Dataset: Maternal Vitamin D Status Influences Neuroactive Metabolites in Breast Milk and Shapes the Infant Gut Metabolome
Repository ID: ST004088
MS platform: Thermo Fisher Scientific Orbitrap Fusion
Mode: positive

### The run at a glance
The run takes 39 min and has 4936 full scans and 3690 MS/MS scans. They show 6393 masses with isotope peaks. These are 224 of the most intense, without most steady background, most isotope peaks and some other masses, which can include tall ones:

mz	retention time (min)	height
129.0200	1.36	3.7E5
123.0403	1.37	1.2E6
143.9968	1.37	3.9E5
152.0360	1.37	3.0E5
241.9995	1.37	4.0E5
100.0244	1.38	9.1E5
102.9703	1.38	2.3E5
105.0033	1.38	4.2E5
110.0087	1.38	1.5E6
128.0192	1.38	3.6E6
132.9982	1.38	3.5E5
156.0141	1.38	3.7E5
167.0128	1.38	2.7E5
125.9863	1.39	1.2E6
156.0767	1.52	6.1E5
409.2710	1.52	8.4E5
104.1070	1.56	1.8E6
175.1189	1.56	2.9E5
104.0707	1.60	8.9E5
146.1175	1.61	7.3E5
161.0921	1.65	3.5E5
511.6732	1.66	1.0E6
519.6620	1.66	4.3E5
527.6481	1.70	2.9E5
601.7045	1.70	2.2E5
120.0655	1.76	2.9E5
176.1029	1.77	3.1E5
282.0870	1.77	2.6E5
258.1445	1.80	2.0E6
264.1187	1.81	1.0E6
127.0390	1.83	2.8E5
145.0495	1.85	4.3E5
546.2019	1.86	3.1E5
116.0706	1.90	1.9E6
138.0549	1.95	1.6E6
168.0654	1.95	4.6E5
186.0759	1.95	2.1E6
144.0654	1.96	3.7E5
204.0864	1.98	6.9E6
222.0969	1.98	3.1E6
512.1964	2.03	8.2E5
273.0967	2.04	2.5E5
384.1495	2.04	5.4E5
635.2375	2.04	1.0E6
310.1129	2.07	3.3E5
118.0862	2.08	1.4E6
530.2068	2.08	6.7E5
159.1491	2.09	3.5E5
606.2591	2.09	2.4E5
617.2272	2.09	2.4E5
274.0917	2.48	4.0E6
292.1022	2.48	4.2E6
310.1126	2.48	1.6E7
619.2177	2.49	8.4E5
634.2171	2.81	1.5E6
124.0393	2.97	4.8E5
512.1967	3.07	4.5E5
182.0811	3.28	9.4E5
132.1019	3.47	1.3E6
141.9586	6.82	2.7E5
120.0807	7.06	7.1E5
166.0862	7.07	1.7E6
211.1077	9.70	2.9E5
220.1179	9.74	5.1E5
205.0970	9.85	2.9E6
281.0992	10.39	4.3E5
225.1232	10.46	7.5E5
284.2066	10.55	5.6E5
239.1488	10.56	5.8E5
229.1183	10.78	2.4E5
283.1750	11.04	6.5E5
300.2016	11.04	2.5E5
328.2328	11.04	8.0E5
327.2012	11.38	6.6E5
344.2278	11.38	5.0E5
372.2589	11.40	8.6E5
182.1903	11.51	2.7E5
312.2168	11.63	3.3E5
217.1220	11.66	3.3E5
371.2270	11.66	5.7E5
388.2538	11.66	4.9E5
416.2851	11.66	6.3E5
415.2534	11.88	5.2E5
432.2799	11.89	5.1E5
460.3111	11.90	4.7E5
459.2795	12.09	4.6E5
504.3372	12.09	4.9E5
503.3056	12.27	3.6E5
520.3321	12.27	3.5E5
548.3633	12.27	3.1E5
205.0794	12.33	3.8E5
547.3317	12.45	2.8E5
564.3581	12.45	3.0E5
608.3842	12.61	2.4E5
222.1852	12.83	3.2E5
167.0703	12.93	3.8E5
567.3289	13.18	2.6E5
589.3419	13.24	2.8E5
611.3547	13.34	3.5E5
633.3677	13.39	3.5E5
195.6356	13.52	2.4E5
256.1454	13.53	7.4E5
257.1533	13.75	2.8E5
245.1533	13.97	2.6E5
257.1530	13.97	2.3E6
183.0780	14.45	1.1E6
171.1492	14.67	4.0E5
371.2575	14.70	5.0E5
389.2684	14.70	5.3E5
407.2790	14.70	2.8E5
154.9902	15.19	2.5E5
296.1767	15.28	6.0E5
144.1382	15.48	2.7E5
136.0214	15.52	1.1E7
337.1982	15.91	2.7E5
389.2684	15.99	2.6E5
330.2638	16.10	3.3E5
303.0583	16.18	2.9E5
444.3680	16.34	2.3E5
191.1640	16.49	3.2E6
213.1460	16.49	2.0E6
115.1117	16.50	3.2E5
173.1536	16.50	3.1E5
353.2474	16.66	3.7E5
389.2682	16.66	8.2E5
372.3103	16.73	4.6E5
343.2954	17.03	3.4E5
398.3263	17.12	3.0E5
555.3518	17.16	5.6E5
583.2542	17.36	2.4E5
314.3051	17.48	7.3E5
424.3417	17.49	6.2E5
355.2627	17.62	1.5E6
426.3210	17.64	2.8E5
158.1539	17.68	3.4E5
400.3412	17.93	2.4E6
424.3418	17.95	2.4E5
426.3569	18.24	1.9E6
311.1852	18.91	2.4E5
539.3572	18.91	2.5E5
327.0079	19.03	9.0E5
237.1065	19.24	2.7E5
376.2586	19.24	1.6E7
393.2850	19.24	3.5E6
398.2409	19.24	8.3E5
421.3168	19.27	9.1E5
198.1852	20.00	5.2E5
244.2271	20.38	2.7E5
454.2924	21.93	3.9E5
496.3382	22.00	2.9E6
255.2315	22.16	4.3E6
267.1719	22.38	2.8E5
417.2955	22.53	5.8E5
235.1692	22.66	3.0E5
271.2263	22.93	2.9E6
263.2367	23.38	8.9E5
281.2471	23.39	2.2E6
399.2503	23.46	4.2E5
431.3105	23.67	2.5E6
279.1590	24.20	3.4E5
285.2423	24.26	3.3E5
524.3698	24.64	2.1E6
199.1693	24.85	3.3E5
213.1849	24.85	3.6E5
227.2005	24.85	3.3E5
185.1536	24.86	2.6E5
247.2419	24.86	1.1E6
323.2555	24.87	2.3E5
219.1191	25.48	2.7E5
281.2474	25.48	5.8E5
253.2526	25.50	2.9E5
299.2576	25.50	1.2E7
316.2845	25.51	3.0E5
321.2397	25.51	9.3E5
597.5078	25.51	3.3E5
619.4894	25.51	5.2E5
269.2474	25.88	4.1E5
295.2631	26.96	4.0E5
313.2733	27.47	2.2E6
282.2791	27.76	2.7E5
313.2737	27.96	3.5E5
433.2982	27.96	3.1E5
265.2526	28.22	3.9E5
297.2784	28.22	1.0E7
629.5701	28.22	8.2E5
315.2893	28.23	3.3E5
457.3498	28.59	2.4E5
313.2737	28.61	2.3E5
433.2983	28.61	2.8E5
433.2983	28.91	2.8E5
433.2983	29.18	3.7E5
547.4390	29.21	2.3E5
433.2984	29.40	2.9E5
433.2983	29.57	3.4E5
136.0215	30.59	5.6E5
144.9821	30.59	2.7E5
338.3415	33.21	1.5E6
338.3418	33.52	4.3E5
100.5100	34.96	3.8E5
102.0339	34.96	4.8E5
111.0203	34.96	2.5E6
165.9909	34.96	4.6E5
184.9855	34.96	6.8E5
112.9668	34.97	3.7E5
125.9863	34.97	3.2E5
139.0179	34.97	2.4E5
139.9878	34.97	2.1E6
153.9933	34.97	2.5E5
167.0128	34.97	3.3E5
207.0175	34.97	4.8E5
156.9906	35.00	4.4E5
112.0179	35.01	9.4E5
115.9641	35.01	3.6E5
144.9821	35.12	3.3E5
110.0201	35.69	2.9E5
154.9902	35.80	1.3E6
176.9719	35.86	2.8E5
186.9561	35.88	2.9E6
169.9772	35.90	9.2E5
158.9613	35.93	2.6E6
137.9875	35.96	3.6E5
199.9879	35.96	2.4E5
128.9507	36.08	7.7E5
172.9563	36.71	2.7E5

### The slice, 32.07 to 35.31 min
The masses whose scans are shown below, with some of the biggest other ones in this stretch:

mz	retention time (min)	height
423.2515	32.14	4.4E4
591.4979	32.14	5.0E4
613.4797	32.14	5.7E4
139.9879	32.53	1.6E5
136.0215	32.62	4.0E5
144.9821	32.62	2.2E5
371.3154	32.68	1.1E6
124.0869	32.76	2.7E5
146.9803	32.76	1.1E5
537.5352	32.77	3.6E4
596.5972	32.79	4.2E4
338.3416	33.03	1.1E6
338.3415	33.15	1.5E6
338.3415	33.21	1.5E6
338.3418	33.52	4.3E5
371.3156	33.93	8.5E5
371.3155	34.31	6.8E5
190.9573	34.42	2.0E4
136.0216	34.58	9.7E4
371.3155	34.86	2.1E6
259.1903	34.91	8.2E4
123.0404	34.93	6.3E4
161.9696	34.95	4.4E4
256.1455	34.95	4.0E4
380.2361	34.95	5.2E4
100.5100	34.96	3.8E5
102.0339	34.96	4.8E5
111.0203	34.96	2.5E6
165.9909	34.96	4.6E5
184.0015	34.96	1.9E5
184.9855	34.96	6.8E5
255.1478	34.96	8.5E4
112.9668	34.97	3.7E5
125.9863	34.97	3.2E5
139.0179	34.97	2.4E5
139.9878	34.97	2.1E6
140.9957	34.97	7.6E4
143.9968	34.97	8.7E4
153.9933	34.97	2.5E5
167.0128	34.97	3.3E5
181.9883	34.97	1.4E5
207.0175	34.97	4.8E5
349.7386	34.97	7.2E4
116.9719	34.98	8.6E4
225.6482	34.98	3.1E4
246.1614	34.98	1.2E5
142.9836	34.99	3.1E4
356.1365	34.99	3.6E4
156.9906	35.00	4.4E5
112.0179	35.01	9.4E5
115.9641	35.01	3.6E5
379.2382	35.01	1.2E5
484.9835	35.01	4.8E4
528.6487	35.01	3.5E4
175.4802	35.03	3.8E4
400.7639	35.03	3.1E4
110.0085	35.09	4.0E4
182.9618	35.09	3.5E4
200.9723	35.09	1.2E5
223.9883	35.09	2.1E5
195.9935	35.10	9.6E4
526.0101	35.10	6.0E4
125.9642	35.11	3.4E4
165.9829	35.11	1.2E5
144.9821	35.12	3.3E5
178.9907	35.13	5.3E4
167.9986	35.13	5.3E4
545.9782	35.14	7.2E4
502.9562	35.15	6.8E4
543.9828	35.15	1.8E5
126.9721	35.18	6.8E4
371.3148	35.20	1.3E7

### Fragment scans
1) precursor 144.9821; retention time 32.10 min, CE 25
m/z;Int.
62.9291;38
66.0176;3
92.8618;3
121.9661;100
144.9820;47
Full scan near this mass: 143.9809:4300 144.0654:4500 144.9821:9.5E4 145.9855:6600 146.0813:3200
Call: Likely inorganic or metal-containing ion.

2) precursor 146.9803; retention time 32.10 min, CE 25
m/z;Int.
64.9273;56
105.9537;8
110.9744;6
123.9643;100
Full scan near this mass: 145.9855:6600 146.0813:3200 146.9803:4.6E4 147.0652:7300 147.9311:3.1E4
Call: Likely inorganic or metal-containing ion.

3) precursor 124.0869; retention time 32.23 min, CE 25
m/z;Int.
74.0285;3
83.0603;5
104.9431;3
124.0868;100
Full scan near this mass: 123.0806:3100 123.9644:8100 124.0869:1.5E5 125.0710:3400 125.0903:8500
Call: Composition C6H10N3+; not identified further.

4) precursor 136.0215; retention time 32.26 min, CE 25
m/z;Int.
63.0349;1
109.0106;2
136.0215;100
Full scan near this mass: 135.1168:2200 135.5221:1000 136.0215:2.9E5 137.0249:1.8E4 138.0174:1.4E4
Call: Composition C7H6NS+; not identified further. A better scan would help confirm this.
Peak formulas, by exact mass:
136.0215 precursor
109.0106 C6H5S+ (HCN lost)

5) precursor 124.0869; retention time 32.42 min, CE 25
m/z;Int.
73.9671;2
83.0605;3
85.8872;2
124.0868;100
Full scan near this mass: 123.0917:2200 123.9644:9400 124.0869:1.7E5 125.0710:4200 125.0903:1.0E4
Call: Composition C6H10N3+; not identified further.

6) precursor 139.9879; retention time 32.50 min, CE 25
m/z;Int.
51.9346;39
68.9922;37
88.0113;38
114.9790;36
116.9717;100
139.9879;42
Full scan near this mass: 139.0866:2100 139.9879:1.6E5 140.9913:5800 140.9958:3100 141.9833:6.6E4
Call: Likely inorganic or metal-containing ion.

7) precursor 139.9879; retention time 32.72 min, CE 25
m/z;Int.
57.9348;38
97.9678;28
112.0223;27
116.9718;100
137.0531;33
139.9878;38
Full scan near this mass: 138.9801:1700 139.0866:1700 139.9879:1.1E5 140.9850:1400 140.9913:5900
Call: Likely inorganic or metal-containing ion.

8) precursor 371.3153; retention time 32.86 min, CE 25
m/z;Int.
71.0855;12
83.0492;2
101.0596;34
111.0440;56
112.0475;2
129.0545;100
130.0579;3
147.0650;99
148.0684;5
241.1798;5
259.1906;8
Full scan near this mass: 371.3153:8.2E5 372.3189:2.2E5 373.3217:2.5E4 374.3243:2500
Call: [M+H]+, C22H42O4, CCCCC(CC)COC(=O)CCCCC(=O)OCC(CC)CCCC, Di(2-ethylhexyl) adipate [level 2] Isomers are not excluded. Class: Lipids and lipid-like molecules / Fatty Acyls.
Peak formulas, by exact mass:
259.1906 C14H27O4+
241.1798 C14H25O3+
147.0650 C6H11O4+
129.0545 C6H9O3+
111.0440 C6H7O2+
101.0596 C5H9O2+
71.0855 C5H11+

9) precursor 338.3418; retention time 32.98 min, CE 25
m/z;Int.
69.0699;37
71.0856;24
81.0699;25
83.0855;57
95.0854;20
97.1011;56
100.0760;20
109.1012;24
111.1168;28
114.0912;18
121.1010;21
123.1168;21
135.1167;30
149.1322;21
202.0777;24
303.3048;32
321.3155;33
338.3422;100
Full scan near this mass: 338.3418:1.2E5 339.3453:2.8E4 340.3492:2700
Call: FA 22:1 amide, C22H43NO, [M+H]+ (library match). (fatty acid amide).
Peak formulas, by exact mass:
338.3422 precursor
321.3155 C22H41O+ (NH3 lost)
303.3048 C22H39+ (H2O + NH3 lost)
149.1322 C11H17+
135.1167 C10H15+
123.1168 C9H15+
121.1010 C9H13+
114.0912 C6H12NO+
111.1168 C8H15+
109.1012 C8H13+
100.0760 C5H10NO+
97.1011 C7H13+
95.0854 C7H11+
83.0855 C6H11+
81.0699 C6H9+
71.0856 C5H11+
69.0699 C5H9+

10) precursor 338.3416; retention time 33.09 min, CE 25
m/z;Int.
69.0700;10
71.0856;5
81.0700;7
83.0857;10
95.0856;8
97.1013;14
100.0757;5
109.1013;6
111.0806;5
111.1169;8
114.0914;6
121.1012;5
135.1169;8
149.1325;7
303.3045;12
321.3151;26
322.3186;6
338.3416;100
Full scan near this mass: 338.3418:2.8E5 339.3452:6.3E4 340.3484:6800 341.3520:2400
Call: Ion C22H44NO+, likely [M+H]+ of C22H43NO; structure open. Likely class: Fatty Acyls.
Peak formulas, by exact mass:
338.3416 precursor
321.3151 C22H41O+ (NH3 lost)
303.3045 C22H39+ (H2O + NH3 lost)
149.1325 C11H17+
135.1169 C10H15+
121.1012 C9H13+
114.0914 C6H12NO+
111.1169 C8H15+
111.0806 C7H11O+
109.1013 C8H13+
100.0757 C5H10NO+
97.1013 C7H13+
95.0856 C7H11+
83.0857 C6H11+
81.0700 C6H9+
71.0856 C5H11+
69.0700 C5H9+

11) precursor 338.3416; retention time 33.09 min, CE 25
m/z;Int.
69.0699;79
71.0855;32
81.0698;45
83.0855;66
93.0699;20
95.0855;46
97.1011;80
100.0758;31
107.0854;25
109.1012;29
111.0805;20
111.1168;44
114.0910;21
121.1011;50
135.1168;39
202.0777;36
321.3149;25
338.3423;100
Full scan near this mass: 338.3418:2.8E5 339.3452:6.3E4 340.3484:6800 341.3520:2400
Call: Tentative: FA 22:1 amide (C22H43NO, [M+H]+). The chain is known only by its carbons and double bonds. Class: fatty acid amide.
Peak formulas, by exact mass:
338.3423 precursor
321.3149 C22H41O+ (NH3 lost)
135.1168 C10H15+
121.1011 C9H13+
111.1168 C8H15+
111.0805 C7H11O+
109.1012 C8H13+
107.0854 C8H11+
100.0758 C5H10NO+
97.1011 C7H13+
95.0855 C7H11+
93.0699 C7H9+
83.0855 C6H11+
81.0698 C6H9+
71.0855 C5H11+
69.0699 C5H9+

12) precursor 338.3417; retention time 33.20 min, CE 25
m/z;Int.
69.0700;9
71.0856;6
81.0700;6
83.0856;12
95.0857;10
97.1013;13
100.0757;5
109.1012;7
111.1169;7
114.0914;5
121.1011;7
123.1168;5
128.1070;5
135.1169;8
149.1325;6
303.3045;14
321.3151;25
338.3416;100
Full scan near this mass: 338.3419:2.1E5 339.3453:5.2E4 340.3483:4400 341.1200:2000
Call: Ion C22H44NO+, likely [M+H]+ of C22H43NO; structure open.
Peak formulas, by exact mass:
338.3416 precursor
321.3151 C22H41O+ (NH3 lost)
303.3045 C22H39+ (H2O + NH3 lost)
149.1325 C11H17+
135.1169 C10H15+
128.1070 C7H14NO+
123.1168 C9H15+
121.1011 C9H13+
114.0914 C6H12NO+
111.1169 C8H15+
109.1012 C8H13+
100.0757 C5H10NO+
97.1013 C7H13+
95.0857 C7H11+
83.0856 C6H11+
81.0700 C6H9+
71.0856 C5H11+
69.0700 C5H9+

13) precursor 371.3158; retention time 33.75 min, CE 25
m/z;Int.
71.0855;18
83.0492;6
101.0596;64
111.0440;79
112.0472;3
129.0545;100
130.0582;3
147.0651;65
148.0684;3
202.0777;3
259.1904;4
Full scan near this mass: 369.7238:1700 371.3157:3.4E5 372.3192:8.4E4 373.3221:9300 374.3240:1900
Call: Putatively Di(2-ethylhexyl) adipate (C22H42O4, [M+H]+): CCCCC(CC)COC(=O)CCCCC(=O)OCC(CC)CCCC. Class: Lipids and lipid-like molecules > Fatty Acyls.
Peak formulas, by exact mass:
259.1904 C14H27O4+
147.0651 C6H11O4+
129.0545 C6H9O3+
111.0440 C6H7O2+
101.0596 C5H9O2+
83.0492 C5H7O+
71.0855 C5H11+

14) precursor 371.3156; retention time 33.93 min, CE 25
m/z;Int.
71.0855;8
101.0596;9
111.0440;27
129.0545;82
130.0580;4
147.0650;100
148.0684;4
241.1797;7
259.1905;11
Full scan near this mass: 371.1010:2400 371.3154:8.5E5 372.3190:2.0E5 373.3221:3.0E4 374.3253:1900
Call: Ion C22H43O4+, likely [M+H]+ of C22H42O4; structure open. Likely class: Fatty Acyls.
Peak formulas, by exact mass:
259.1905 C14H27O4+
241.1797 C14H25O3+
147.0650 C6H11O4+
129.0545 C6H9O3+
111.0440 C6H7O2+
101.0596 C5H9O2+
71.0855 C5H11+

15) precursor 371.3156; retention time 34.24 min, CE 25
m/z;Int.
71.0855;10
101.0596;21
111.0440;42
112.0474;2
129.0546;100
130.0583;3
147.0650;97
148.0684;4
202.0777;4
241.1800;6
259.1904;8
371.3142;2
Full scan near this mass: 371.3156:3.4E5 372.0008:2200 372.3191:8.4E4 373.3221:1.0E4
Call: [M+H]+, C22H42O4, CCCCC(CC)COC(=O)CCCCC(=O)OCC(CC)CCCC, Di(2-ethylhexyl) adipate [level 2] No standard was run, so an isomer is possible.
Peak formulas, by exact mass:
371.3142 precursor
259.1904 C14H27O4+
241.1800 C14H25O3+
147.0650 C6H11O4+
129.0546 C6H9O3+
111.0440 C6H7O2+
101.0596 C5H9O2+
71.0855 C5H11+

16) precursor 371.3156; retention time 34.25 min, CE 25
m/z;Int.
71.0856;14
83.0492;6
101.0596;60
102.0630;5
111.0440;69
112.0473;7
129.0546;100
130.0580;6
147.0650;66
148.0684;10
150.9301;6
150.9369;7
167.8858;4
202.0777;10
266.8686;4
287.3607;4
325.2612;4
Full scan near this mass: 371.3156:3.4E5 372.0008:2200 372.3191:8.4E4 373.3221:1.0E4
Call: Tentative: Di(2-ethylhexyl) adipate (C22H42O4, [M+H]+), CCCCC(CC)COC(=O)CCCCC(=O)OCC(CC)CCCC, or a close isomer. Class: Fatty Acyls.
Peak formulas, by exact mass:
147.0650 C6H11O4+
129.0546 C6H9O3+
111.0440 C6H7O2+
101.0596 C5H9O2+
83.0492 C5H7O+
71.0856 C5H11+

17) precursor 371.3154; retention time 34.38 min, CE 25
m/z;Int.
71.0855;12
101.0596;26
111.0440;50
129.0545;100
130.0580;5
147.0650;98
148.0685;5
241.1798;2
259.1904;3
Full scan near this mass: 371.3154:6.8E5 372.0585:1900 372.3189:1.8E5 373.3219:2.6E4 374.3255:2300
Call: Putatively Di(2-ethylhexyl) adipate (C22H42O4, [M+H]+): CCCCC(CC)COC(=O)CCCCC(=O)OCC(CC)CCCC.
Peak formulas, by exact mass:
259.1904 C14H27O4+
241.1798 C14H25O3+
147.0650 C6H11O4+
129.0545 C6H9O3+
111.0440 C6H7O2+
101.0596 C5H9O2+
71.0855 C5H11+

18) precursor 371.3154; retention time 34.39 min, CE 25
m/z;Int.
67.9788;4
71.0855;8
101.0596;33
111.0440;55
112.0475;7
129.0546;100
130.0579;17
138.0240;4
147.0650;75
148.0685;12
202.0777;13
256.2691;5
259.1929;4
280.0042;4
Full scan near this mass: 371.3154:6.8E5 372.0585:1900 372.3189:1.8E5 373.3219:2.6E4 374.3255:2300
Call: C22H42O4, [M+H]+: Di(2-ethylhexyl) adipate or an isomer (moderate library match). CCCCC(CC)COC(=O)CCCCC(=O)OCC(CC)CCCC.
Peak formulas, by exact mass:
147.0650 C6H11O4+
129.0546 C6H9O3+
111.0440 C6H7O2+
101.0596 C5H9O2+
71.0855 C5H11+

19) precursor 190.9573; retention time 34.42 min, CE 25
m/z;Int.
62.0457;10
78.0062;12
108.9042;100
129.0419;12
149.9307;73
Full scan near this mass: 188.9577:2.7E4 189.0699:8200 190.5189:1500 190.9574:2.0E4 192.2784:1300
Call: Likely inorganic or metal-containing ion.

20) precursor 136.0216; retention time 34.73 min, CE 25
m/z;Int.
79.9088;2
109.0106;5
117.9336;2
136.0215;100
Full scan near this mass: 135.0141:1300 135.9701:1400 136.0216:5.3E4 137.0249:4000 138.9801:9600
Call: Composition C7H6NS+; not identified further.
Peak formulas, by exact mass:
136.0215 precursor
109.0106 C6H5S+ (HCN lost)

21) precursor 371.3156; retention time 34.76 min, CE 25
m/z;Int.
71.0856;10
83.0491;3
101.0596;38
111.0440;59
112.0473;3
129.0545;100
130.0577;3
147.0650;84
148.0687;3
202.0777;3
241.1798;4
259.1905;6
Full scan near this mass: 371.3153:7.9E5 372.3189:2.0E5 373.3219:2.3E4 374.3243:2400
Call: Di(2-ethylhexyl) adipate, C22H42O4, [M+H]+, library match (level 2). SMILES CCCCC(CC)COC(=O)CCCCC(=O)OCC(CC)CCCC No standard was run, so an isomer is possible.
Peak formulas, by exact mass:
259.1905 C14H27O4+
241.1798 C14H25O3+
147.0650 C6H11O4+
129.0545 C6H9O3+
111.0440 C6H7O2+
101.0596 C5H9O2+
83.0491 C5H7O+
71.0856 C5H11+

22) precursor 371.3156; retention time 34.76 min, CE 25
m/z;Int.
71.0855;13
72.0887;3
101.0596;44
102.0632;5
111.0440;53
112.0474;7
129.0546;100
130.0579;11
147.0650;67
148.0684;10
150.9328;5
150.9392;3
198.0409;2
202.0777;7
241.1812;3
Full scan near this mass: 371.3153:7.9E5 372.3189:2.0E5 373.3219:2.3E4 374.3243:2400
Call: Tentative: Di(2-ethylhexyl) adipate (C22H42O4, [M+H]+), CCCCC(CC)COC(=O)CCCCC(=O)OCC(CC)CCCC, or a close isomer. Compound class: Lipids and lipid-like molecules > Fatty Acyls.
Peak formulas, by exact mass:
147.0650 C6H11O4+
129.0546 C6H9O3+
111.0440 C6H7O2+
101.0596 C5H9O2+
71.0855 C5H11+

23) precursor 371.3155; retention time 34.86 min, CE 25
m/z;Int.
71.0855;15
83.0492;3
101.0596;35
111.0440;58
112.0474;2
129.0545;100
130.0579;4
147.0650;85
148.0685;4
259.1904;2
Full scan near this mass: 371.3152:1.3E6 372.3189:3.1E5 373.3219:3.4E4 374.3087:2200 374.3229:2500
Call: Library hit: Di(2-ethylhexyl) adipate; C22H42O4; [M+H]+; CCCCC(CC)COC(=O)CCCCC(=O)OCC(CC)CCCC.
Peak formulas, by exact mass:
259.1904 C14H27O4+
147.0650 C6H11O4+
129.0545 C6H9O3+
111.0440 C6H7O2+
101.0596 C5H9O2+
83.0492 C5H7O+
71.0855 C5H11+

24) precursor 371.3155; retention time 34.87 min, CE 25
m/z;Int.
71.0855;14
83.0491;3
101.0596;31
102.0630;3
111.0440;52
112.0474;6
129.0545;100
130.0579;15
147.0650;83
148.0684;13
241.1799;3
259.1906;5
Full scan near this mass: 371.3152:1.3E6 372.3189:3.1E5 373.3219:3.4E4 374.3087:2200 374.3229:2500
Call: Tentative: Di(2-ethylhexyl) adipate (C22H42O4, [M+H]+), C(C)CCC(CC)COC(=O)CCCCC(=O)OCC(CC)CCCC, or a close isomer. (Fatty Acyls).
Peak formulas, by exact mass:
259.1906 C14H27O4+
241.1799 C14H25O3+
147.0650 C6H11O4+
129.0545 C6H9O3+
111.0440 C6H7O2+
101.0596 C5H9O2+
83.0491 C5H7O+
71.0855 C5H11+

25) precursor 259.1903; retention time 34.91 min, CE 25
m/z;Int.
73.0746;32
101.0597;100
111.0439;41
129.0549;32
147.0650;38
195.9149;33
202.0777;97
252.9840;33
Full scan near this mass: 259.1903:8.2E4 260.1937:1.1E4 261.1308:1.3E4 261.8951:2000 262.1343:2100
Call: Ion C14H27O4+, likely [M+H]+ of C14H26O4; structure open. Likely class: Fatty Acyls.
Peak formulas, by exact mass:
147.0650 C6H11O4+
129.0549 C6H9O3+
111.0439 C6H7O2+
101.0597 C5H9O2+

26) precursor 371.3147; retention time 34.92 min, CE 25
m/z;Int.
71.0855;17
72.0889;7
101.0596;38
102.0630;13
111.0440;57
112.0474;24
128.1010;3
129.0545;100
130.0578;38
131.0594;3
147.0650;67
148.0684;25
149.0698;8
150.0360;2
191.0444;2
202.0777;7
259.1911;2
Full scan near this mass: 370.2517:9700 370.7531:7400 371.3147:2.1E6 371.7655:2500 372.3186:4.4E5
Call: Tentative: Di(2-ethylhexyl) adipate (C22H42O4, [M+H]+), C(CC)(CCCC)COC(=O)CCCCC(=O)OCC(CC)CCCC, or a close isomer. Belongs to Lipids and lipid-like molecules > Fatty Acyls.
Peak formulas, by exact mass:
259.1911 C14H27O4+
147.0650 C6H11O4+
129.0545 C6H9O3+
111.0440 C6H7O2+
101.0596 C5H9O2+
71.0855 C5H11+

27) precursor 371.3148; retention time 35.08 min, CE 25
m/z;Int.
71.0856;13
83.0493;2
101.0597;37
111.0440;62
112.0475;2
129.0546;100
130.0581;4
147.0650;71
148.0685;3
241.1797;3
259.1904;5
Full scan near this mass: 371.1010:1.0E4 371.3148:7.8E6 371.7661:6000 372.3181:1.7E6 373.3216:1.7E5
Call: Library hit: Di(2-ethylhexyl) adipate; C22H42O4; [M+H]+; CCCCC(CC)COC(=O)CCCCC(=O)OCC(CC)CCCC. Regioisomers cannot be ruled out by MS2.
Peak formulas, by exact mass:
259.1904 C14H27O4+
241.1797 C14H25O3+
147.0650 C6H11O4+
129.0546 C6H9O3+
111.0440 C6H7O2+
101.0597 C5H9O2+
83.0493 C5H7O+
71.0856 C5H11+

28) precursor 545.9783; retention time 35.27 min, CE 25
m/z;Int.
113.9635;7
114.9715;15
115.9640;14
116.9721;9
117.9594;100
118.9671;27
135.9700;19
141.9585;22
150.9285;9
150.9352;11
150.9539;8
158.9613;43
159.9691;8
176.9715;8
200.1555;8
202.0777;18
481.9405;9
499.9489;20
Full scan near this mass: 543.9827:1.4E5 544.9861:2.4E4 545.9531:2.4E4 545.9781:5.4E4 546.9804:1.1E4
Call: Likely inorganic or metal-containing ion.

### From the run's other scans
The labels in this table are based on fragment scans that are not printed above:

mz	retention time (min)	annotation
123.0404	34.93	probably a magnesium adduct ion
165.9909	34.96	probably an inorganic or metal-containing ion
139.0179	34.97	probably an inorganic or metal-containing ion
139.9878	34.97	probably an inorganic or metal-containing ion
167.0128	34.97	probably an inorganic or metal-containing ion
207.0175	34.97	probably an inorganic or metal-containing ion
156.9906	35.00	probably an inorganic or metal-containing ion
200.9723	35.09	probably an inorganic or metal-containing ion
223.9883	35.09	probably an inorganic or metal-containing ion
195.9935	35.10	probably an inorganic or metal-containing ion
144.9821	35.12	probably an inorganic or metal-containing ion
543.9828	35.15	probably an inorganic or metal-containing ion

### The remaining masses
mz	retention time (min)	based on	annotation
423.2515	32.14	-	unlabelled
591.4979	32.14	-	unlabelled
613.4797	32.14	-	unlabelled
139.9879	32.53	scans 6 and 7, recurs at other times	probably an inorganic or metal-containing ion (perhaps background, or a peak's tail)
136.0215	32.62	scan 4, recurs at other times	probably C7H6NS+ (perhaps background, or a peak's tail)
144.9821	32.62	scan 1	probably an inorganic or metal-containing ion
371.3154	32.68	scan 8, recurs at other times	putatively Di(2-ethylhexyl) adipate, C22H42O4 [M+H]+, usually a lab contaminant (perhaps background, or a peak's tail)
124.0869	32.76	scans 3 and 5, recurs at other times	probably C6H10N3+ (perhaps background, or a peak's tail)
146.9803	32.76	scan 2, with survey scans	probably an isotope peak of 144.9821
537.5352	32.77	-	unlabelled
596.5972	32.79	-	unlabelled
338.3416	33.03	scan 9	putatively FA 22:1 amide, C22H43NO [M+H]+, usually a lab contaminant
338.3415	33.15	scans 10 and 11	tentatively FA 22:1 amide or an isomer, C22H43NO [M+H]+, usually a lab contaminant
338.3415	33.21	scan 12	probably C22H43NO [M+H]+
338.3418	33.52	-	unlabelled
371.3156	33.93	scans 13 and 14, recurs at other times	putatively Di(2-ethylhexyl) adipate, C22H42O4 [M+H]+, usually a lab contaminant (perhaps background, or a peak's tail)
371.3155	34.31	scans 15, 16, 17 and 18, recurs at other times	putatively Di(2-ethylhexyl) adipate, C22H42O4 [M+H]+, usually a lab contaminant (perhaps background, or a peak's tail)
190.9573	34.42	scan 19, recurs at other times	probably an inorganic or metal-containing ion (perhaps background, or a peak's tail)
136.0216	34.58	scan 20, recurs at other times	C7H6NS+ (perhaps background, or a peak's tail)
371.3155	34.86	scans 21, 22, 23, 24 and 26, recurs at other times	putatively Di(2-ethylhexyl) adipate, C22H42O4 [M+H]+, usually a lab contaminant (perhaps background, or a peak's tail)
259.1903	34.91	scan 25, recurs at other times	probably C14H26O4 [M+H]+ (perhaps background, or a peak's tail)
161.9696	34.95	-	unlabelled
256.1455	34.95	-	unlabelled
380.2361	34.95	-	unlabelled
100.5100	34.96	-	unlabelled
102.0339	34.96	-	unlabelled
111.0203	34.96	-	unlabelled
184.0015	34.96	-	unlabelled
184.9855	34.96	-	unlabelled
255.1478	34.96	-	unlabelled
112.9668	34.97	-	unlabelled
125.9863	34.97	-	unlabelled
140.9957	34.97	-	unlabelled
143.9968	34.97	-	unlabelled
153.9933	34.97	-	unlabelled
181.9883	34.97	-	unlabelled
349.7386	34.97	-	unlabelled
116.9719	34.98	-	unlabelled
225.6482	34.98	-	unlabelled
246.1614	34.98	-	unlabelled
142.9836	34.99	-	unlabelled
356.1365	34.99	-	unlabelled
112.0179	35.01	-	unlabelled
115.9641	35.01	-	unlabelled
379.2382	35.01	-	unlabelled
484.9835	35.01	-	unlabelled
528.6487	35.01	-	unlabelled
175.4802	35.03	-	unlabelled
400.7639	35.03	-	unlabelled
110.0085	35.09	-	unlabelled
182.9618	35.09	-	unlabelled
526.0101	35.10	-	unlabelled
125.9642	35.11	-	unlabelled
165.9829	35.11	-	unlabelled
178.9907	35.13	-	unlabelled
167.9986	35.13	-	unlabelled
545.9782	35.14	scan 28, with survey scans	probably an isotope peak of 543.9828
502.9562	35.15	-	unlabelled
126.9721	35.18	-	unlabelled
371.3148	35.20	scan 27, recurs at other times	putatively Di(2-ethylhexyl) adipate, C22H42O4 [M+H]+, usually a lab contaminant (perhaps background, or a peak's tail)